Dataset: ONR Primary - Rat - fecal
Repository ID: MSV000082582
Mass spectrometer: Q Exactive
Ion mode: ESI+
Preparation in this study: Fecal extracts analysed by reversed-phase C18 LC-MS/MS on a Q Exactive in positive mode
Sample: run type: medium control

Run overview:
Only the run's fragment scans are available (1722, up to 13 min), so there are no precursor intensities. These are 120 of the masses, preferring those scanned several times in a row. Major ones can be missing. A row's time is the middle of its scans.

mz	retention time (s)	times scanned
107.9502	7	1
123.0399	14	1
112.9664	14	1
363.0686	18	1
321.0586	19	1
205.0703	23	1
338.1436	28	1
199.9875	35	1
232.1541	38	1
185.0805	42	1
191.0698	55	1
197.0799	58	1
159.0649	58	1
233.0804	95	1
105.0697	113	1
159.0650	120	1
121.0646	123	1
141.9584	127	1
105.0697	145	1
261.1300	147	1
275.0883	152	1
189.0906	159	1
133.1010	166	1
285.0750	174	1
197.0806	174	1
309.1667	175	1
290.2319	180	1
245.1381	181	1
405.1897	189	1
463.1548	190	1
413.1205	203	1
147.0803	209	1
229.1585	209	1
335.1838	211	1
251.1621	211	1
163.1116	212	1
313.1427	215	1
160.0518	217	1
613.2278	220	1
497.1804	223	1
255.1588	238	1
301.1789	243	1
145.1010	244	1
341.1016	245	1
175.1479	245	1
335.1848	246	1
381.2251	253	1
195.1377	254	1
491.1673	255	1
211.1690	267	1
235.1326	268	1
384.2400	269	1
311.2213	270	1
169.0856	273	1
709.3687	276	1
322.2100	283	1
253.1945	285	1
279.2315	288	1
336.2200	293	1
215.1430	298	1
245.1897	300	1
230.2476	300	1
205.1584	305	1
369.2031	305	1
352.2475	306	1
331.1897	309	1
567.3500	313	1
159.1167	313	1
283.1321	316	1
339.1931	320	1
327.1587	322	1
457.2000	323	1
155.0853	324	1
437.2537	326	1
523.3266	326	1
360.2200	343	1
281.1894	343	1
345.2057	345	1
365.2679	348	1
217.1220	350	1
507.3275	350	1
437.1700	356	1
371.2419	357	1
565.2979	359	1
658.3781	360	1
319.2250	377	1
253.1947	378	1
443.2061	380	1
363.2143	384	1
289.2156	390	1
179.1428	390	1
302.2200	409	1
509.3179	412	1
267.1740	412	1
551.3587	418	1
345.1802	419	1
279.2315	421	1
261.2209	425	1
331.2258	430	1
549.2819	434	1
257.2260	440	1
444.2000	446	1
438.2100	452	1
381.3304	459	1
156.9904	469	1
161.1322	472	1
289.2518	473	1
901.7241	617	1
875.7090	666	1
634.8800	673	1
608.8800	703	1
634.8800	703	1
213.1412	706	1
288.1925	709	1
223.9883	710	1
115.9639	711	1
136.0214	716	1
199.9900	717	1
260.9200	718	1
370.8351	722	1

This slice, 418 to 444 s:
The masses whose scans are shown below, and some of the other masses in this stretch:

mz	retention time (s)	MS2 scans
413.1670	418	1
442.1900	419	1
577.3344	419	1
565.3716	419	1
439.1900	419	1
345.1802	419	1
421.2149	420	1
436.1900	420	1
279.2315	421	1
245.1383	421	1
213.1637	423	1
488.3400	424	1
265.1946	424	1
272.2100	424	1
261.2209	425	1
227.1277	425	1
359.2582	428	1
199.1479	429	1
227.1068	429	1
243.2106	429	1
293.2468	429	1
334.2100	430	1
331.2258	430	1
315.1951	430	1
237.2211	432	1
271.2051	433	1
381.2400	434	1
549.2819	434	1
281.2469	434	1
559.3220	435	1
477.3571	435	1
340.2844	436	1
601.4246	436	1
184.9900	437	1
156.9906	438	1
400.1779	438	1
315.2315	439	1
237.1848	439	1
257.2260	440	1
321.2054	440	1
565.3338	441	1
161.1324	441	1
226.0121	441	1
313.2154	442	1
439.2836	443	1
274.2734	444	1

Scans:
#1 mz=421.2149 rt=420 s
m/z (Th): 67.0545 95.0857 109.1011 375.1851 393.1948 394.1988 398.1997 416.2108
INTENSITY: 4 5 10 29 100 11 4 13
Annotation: Fragments with one fitting formula: 109.1011 C8H13+, 95.0857 C7H11+.

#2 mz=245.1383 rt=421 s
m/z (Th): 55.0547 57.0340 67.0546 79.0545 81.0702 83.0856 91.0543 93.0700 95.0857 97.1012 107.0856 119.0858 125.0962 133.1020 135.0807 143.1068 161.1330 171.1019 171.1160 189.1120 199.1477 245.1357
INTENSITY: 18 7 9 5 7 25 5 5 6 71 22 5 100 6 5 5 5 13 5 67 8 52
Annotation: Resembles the [M+H]+ spectrum of Diethyl 2-methyl-3-oxosuccinate (CCOC(=O)C(=O)C(C)C(=O)OCC, m/z 203.0914); the precursor differs by +C3H6. So [M+H]+ of C12H20O5. Treat the relationship as a lead only.
Assigned peaks: 245.1357: precursor; 189.1120: C9H17O4+; 171.1019: C9H15O3+; 135.0807: C9H11O+; 125.0962: C8H13O+; 107.0856: C8H11+; 97.1012: C7H13+; 93.0700: C7H9+; 83.0856: C6H11+; 81.0702: C6H9+; 79.0545: C6H7+; 67.0546: C5H7+; 57.0340: C3H5O+; 55.0547: C4H7+

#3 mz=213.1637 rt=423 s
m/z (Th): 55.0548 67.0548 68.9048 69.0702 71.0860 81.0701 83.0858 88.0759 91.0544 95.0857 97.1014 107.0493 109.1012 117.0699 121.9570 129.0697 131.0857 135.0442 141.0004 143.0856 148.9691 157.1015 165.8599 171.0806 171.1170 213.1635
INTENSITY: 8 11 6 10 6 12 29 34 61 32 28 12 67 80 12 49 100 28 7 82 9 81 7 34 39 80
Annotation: The ion is C16H21+.
Assigned peaks: 213.1635: precursor; 171.1170: C13H15+; 157.1015: C12H13+; 143.0856: C11H11+; 131.0857: C10H11+; 129.0697: C10H9+; 117.0699: C9H9+; 109.1012: C8H13+; 97.1014: C7H13+; 95.0857: C7H11+; 91.0544: C7H7+; 83.0858: C6H11+; 81.0701: C6H9+; 71.0860: C5H11+; 69.0702: C5H9+; 67.0548: C5H7+; 55.0548: C4H7+

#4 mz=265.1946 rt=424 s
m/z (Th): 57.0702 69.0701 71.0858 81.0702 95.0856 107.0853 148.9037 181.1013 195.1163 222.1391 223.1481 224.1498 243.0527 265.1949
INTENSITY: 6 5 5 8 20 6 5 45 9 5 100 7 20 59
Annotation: The ion is C20H25+.
Assigned peaks: 265.1949: precursor; 223.1481: C17H19+; 195.1163: C15H15+; 181.1013: C14H13+; 107.0853: C8H11+; 95.0856: C7H11+; 81.0702: C6H9+; 71.0858: C5H11+; 69.0701: C5H9+; 57.0702: C4H9+

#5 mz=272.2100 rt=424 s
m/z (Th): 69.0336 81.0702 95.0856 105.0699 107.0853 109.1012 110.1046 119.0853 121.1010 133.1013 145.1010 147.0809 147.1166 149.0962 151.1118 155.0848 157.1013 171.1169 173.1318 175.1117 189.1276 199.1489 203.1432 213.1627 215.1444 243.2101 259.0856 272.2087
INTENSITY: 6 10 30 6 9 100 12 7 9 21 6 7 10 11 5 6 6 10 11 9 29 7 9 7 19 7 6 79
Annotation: Fragments with one fitting formula: 147.1166 C11H15+, 145.1010 C11H13+, 133.1013 C10H13+, 121.1010 C9H13+, 119.0853 C9H11+, 109.1012 C8H13+, 107.0853 C8H11+, 105.0699 C8H9+, 95.0856 C7H11+, 81.0702 C6H9+, 69.0336 C4H5O+.

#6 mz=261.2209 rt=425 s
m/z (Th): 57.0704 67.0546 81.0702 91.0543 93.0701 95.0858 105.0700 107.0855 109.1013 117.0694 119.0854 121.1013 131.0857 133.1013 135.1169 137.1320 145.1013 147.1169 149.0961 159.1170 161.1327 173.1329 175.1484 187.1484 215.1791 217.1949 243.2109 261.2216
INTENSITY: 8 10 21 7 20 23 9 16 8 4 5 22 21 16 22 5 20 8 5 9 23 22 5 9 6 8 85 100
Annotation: The ion is C18H29O+. Likely class: Fatty Acyls.
Assigned peaks: 261.2216: precursor; 243.2109: C18H27+; 217.1949: C16H25+; 215.1791: C16H23+; 187.1484: C14H19+; 175.1484: C13H19+; 173.1329: C13H17+; 161.1327: C12H17+; 159.1170: C12H15+; 149.0961: C10H13O+; 147.1169: C11H15+; 145.1013: C11H13+; 137.1320: C10H17+; 135.1169: C10H15+; 133.1013: C10H13+; 131.0857: C10H11+; 121.1013: C9H13+; 119.0854: C9H11+; 117.0694: C9H9+; 109.1013: C8H13+; 107.0855: C8H11+; 105.0700: C8H9+; 95.0858: C7H11+; 93.0701: C7H9+; 91.0543: C7H7+; 81.0702: C6H9+; 67.0546: C5H7+; 57.0704: C4H9+

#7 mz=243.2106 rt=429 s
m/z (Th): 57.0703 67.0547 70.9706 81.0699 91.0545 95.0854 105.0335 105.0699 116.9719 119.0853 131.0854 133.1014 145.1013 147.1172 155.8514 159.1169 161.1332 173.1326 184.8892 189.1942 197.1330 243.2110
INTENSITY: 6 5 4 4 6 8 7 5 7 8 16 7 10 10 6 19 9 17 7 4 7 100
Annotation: The ion is C18H27+.
Assigned peaks: 243.2110: precursor; 173.1326: C13H17+; 161.1332: C12H17+; 159.1169: C12H15+; 147.1172: C11H15+; 145.1013: C11H13+; 133.1014: C10H13+; 131.0854: C10H11+; 119.0853: C9H11+; 105.0699: C8H9+; 95.0854: C7H11+; 91.0545: C7H7+; 81.0699: C6H9+; 67.0547: C5H7+; 57.0703: C4H9+

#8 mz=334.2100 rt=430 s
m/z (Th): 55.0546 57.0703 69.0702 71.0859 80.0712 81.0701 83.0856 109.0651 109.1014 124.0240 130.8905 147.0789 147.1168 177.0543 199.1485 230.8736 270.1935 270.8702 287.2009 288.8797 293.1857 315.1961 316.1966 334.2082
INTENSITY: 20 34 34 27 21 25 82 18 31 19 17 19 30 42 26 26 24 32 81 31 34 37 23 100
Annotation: Neutral losses: CH2O2 + H2O to 270.1935. Fragments with one fitting formula: 147.1168 C11H15+, 109.1014 C8H13+, 109.0651 C7H9O+, 83.0856 C6H11+, 81.0701 C6H9+, 71.0859 C5H11+, 69.0702 C5H9+, 57.0703 C4H9+, 55.0546 C4H7+.

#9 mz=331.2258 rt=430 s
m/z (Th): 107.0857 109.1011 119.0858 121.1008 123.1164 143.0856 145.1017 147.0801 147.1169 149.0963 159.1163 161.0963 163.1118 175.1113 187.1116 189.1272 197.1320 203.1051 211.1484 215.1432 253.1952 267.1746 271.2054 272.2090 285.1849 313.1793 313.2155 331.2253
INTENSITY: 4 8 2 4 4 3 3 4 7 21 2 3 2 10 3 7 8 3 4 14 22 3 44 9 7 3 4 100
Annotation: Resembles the [M+H-H2O]+ spectrum of 7-hydroxy-1,4a-dimethyl-9-oxo-7-propan-2-yl-2,3,4,4b,5,6,10,10a-octahydrophenanthrene-1-carboxylic acid (CC(C)C1(O)C=C2C(=O)CC3C(C)(C(=O)O)CCCC3(C)C2CC1, m/z 317.2111); the precursor differs by +CH2. That gives C21H31O3+. Probably one more CH2 (methylated form or homolog); the site is not known. The formula is firmer than the structure.
Assigned peaks: 331.2253: precursor; 313.2155: C21H29O2+; 285.1849: C19H25O2+; 271.2054: C19H27O+; 253.1952: C19H25+; 215.1432: C15H19O+; 211.1484: C16H19+; 197.1320: C15H17+; 189.1272: C13H17O+; 175.1113: C12H15O+; 163.1118: C11H15O+; 161.0963: C11H13O+; 159.1163: C12H15+; 149.0963: C10H13O+; 147.1169: C11H15+; 147.0801: C10H11O+; 145.1017: C11H13+; 123.1164: C9H15+; 121.1008: C9H13+; 119.0858: C9H11+; 109.1011: C8H13+; 107.0857: C8H11+

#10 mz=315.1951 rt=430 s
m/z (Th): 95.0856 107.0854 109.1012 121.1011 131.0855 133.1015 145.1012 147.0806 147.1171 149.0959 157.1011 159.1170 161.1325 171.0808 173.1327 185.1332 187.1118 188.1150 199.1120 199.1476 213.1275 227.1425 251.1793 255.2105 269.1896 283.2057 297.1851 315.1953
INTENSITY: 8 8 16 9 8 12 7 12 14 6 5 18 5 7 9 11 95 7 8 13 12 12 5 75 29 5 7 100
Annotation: The ion is C20H27O3+. Likely class: Prenol lipids.
Assigned peaks: 315.1953: precursor; 297.1851: C20H25O2+; 269.1896: C19H25O+; 251.1793: C19H23+; 227.1425: C16H19O+; 213.1275: C15H17O+; 199.1476: C15H19+; 199.1120: C14H15O+; 187.1118: C13H15O+; 185.1332: C14H17+; 173.1327: C13H17+; 171.0808: C12H11O+; 161.1325: C12H17+; 159.1170: C12H15+; 157.1011: C12H13+; 149.0959: C10H13O+; 147.1171: C11H15+; 147.0806: C10H11O+; 145.1012: C11H13+; 133.1015: C10H13+; 131.0855: C10H11+; 121.1011: C9H13+; 109.1012: C8H13+; 107.0854: C8H11+; 95.0856: C7H11+

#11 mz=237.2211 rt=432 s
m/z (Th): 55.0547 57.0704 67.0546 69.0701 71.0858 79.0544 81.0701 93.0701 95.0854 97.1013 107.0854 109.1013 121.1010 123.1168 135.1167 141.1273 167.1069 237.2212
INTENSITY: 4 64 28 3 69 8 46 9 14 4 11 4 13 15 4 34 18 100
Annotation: The ion is C16H29O+.
Assigned peaks: 237.2212: precursor; 141.1273: C9H17O+; 135.1167: C10H15+; 123.1168: C9H15+; 121.1010: C9H13+; 109.1013: C8H13+; 107.0854: C8H11+; 97.1013: C7H13+; 95.0854: C7H11+; 93.0701: C7H9+; 81.0701: C6H9+; 79.0544: C6H7+; 71.0858: C5H11+; 69.0701: C5H9+; 67.0546: C5H7+; 57.0704: C4H9+; 55.0547: C4H7+

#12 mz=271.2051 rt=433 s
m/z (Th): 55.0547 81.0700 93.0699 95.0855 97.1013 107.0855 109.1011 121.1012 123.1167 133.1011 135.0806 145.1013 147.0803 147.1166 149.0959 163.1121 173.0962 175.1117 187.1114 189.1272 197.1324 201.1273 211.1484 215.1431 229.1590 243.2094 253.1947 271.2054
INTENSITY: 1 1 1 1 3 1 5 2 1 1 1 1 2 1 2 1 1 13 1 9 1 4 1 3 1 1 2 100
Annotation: The ion is C19H27O+.
Assigned peaks: 271.2054: precursor; 253.1947: C19H25+; 229.1590: C16H21O+; 215.1431: C15H19O+; 211.1484: C16H19+; 201.1273: C14H17O+; 197.1324: C15H17+; 189.1272: C13H17O+; 187.1114: C13H15O+; 175.1117: C12H15O+; 173.0962: C12H13O+; 163.1121: C11H15O+; 149.0959: C10H13O+; 147.1166: C11H15+; 147.0803: C10H11O+; 145.1013: C11H13+; 135.0806: C9H11O+; 133.1011: C10H13+; 123.1167: C9H15+; 121.1012: C9H13+; 109.1011: C8H13+; 107.0855: C8H11+; 97.1013: C7H13+; 95.0855: C7H11+; 93.0699: C7H9+; 81.0700: C6H9+; 55.0547: C4H7+

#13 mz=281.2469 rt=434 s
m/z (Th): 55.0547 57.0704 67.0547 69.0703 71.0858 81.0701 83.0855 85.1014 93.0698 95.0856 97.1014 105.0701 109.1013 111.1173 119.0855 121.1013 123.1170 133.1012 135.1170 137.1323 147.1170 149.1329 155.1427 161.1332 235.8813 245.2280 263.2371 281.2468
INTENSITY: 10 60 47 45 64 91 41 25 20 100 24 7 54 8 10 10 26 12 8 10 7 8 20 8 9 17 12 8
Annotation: The ion is C18H33O2+. Likely class: Fatty Acyls.
Assigned peaks: 281.2468: precursor; 263.2371: C18H31O+; 155.1427: C10H19O+; 149.1329: C11H17+; 147.1170: C11H15+; 137.1323: C10H17+; 135.1170: C10H15+; 133.1012: C10H13+; 123.1170: C9H15+; 121.1013: C9H13+; 119.0855: C9H11+; 111.1173: C8H15+; 109.1013: C8H13+; 105.0701: C8H9+; 97.1014: C7H13+; 95.0856: C7H11+; 93.0698: C7H9+; 85.1014: C6H13+; 83.0855: C6H11+; 81.0701: C6H9+; 71.0858: C5H11+; 69.0703: C5H9+; 67.0547: C5H7+; 57.0704: C4H9+; 55.0547: C4H7+

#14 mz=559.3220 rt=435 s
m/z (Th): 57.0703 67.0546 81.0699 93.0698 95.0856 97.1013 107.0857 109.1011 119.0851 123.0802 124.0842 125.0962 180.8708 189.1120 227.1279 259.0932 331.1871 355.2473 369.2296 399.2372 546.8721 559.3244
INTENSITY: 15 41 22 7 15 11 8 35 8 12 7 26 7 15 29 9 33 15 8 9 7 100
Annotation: Ranked ion formulas (unconfirmed): C27H47N2O10+ 0.62. Under C27H47N2O10+: assigned ions: 399.2372 C21H35O7+, 355.2473 C20H35O5+, 331.1871 C15H27N2O6+, 259.0932 C10H15N2O6+, 227.1279 C12H19O4+, 189.1120 C9H17O4+, 125.0962 C8H13O+, 123.0802 C8H11O+, 119.0851 C9H11+, 109.1011 C8H13+, 107.0857 C8H11+, 97.1013 C7H13+, 95.0856 C7H11+, 93.0698 C7H9+, 81.0699 C6H9+, 67.0546 C5H7+, 57.0703 C4H9+.

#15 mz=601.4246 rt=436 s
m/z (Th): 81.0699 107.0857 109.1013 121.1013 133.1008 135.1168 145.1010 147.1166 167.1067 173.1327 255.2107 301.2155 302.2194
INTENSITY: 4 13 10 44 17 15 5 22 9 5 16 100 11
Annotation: The ion is C40H57O4+.
Assigned peaks: 301.2155: C20H29O2+; 255.2107: C19H27+; 173.1327: C13H17+; 167.1067: C10H15O2+; 147.1166: C11H15+; 145.1010: C11H13+; 135.1168: C10H15+; 133.1008: C10H13+; 121.1013: C9H13+; 109.1013: C8H13+; 107.0857: C8H11+; 81.0699: C6H9+

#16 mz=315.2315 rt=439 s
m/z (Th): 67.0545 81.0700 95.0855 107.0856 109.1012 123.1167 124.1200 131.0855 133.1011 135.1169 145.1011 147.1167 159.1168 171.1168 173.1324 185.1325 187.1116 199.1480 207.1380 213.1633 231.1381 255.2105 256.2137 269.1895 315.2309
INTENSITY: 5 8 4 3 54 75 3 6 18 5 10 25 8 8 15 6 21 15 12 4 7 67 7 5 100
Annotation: The ion is C21H31O2+.
Assigned peaks: 315.2309: precursor; 269.1895: C19H25O+; 255.2105: C19H27+; 231.1381: C15H19O2+; 213.1633: C16H21+; 207.1380: C13H19O2+; 199.1480: C15H19+; 187.1116: C13H15O+; 185.1325: C14H17+; 173.1324: C13H17+; 171.1168: C13H15+; 159.1168: C12H15+; 147.1167: C11H15+; 145.1011: C11H13+; 135.1169: C10H15+; 133.1011: C10H13+; 131.0855: C10H11+; 123.1167: C9H15+; 109.1012: C8H13+; 107.0856: C8H11+; 95.0855: C7H11+; 81.0700: C6H9+; 67.0545: C5H7+

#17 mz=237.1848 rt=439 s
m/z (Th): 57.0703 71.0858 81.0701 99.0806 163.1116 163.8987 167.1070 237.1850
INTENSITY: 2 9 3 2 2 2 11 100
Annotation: The ion is C15H25O2+.
Assigned peaks: 237.1850: precursor; 167.1070: C10H15O2+; 163.1116: C11H15O+; 99.0806: C6H11O+; 81.0701: C6H9+; 71.0858: C5H11+; 57.0703: C4H9+

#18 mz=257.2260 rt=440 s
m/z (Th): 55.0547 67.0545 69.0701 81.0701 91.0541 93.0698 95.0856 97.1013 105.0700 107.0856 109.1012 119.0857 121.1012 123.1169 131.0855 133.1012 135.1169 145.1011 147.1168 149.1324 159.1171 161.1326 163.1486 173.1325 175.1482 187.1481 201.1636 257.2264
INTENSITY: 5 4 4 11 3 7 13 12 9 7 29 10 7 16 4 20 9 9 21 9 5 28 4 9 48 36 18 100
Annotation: The ion is C19H29+.
Assigned peaks: 257.2264: precursor; 201.1636: C15H21+; 187.1481: C14H19+; 175.1482: C13H19+; 173.1325: C13H17+; 163.1486: C12H19+; 161.1326: C12H17+; 159.1171: C12H15+; 149.1324: C11H17+; 147.1168: C11H15+; 145.1011: C11H13+; 135.1169: C10H15+; 133.1012: C10H13+; 131.0855: C10H11+; 123.1169: C9H15+; 121.1012: C9H13+; 119.0857: C9H11+; 109.1012: C8H13+; 107.0856: C8H11+; 105.0700: C8H9+; 97.1013: C7H13+; 95.0856: C7H11+; 93.0698: C7H9+; 91.0541: C7H7+; 81.0701: C6H9+; 69.0701: C5H9+; 67.0545: C5H7+; 55.0547: C4H7+

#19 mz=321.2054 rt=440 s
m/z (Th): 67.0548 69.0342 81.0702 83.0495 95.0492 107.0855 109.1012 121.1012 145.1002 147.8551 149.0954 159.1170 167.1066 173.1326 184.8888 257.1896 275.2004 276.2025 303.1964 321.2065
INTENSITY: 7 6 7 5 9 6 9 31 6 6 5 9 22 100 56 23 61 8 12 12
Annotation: Ion C19H29O4+, likely [M+H]+ of C19H28O4; structure open.
Assigned peaks: 321.2065: precursor; 303.1964: C19H27O3+; 275.2004: C18H27O2+; 257.1896: C18H25O+; 173.1326: C13H17+; 167.1066: C10H15O2+; 159.1170: C12H15+; 149.0954: C10H13O+; 145.1002: C11H13+; 121.1012: C9H13+; 109.1012: C8H13+; 107.0855: C8H11+; 95.0492: C6H7O+; 83.0495: C5H7O+; 81.0702: C6H9+; 69.0342: C4H5O+; 67.0548: C5H7+
Structure candidates for C19H28O4 [M+H]+, most likely first: CC1(C(=O)O)CCCC2(C)C3CCC4(O)CC3(CCC12)CC4=O 0.06; CC1(C(=O)O)CCCC2(C)C3CCC4CC3(CCC12)CC(=O)O4 0.05; C=C1CCC2C(C)(C(=O)O)CCCC2(C)C1CC=C(C)C(=O)O 0.04; something else 0.85

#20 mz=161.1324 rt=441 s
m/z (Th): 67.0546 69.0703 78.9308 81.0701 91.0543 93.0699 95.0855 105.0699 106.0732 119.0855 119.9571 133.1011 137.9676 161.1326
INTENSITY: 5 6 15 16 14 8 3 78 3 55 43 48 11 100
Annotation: The ion is C12H17+.
Assigned peaks: 161.1326: precursor; 133.1011: C10H13+; 119.0855: C9H11+; 105.0699: C8H9+; 95.0855: C7H11+; 93.0699: C7H9+; 91.0543: C7H7+; 81.0701: C6H9+; 69.0703: C5H9+; 67.0546: C5H7+
Structure candidates for C12H18O [M+H-H2O]+, most likely first: CC1(C)C2CC=C(C3(O)CC3)C1C2 0.06; 2-ethenyl-6-ethylidenebicyclo[2.2.2]octan-2-ol, C=CC1(O)CC2CCC1C(=CC)C2 0.06; something else 0.88

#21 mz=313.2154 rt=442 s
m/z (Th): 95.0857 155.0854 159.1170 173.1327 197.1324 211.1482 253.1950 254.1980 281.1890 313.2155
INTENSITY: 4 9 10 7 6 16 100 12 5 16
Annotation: The ion is C21H29O2+. Likely class: Prenol lipids.
Assigned peaks: 313.2155: precursor; 281.1890: C20H25O+; 253.1950: C19H25+; 211.1482: C16H19+; 197.1324: C15H17+; 173.1327: C13H17+; 159.1170: C12H15+; 155.0854: C12H11+; 95.0857: C7H11+

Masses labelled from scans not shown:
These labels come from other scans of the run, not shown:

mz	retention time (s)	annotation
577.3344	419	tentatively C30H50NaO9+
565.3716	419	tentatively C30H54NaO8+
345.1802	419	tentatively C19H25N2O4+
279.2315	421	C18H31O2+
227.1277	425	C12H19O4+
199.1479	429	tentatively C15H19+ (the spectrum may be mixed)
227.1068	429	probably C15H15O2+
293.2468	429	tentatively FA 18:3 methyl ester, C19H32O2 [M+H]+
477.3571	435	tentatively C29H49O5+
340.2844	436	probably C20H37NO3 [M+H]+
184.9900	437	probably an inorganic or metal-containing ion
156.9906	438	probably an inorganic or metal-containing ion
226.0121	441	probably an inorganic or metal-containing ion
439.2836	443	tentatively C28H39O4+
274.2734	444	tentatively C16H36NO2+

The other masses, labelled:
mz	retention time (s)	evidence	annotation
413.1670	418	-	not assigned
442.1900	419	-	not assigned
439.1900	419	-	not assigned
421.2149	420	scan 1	not assigned
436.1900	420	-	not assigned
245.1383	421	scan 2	probably C12H20O5 [M+H]+
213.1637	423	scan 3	C16H21+
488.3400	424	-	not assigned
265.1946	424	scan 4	C20H25+
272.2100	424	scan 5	not assigned
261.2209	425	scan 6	C18H29O+
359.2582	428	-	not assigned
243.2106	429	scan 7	C18H27+
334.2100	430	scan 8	not assigned
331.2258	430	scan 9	C21H31O3+
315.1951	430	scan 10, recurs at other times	C20H27O3+ (perhaps background, or a peak's tail)
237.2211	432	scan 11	C16H29O+
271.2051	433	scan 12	C19H27O+
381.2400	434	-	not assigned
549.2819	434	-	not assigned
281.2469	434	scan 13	C18H33O2+
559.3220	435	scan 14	not assigned
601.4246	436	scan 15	C40H57O4+
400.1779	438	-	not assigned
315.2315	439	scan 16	C21H31O2+
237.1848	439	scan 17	C15H25O2+
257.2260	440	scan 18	C19H29+
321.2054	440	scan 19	probably C19H28O4 [M+H]+
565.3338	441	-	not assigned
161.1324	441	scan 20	C12H17+
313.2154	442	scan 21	C21H29O2+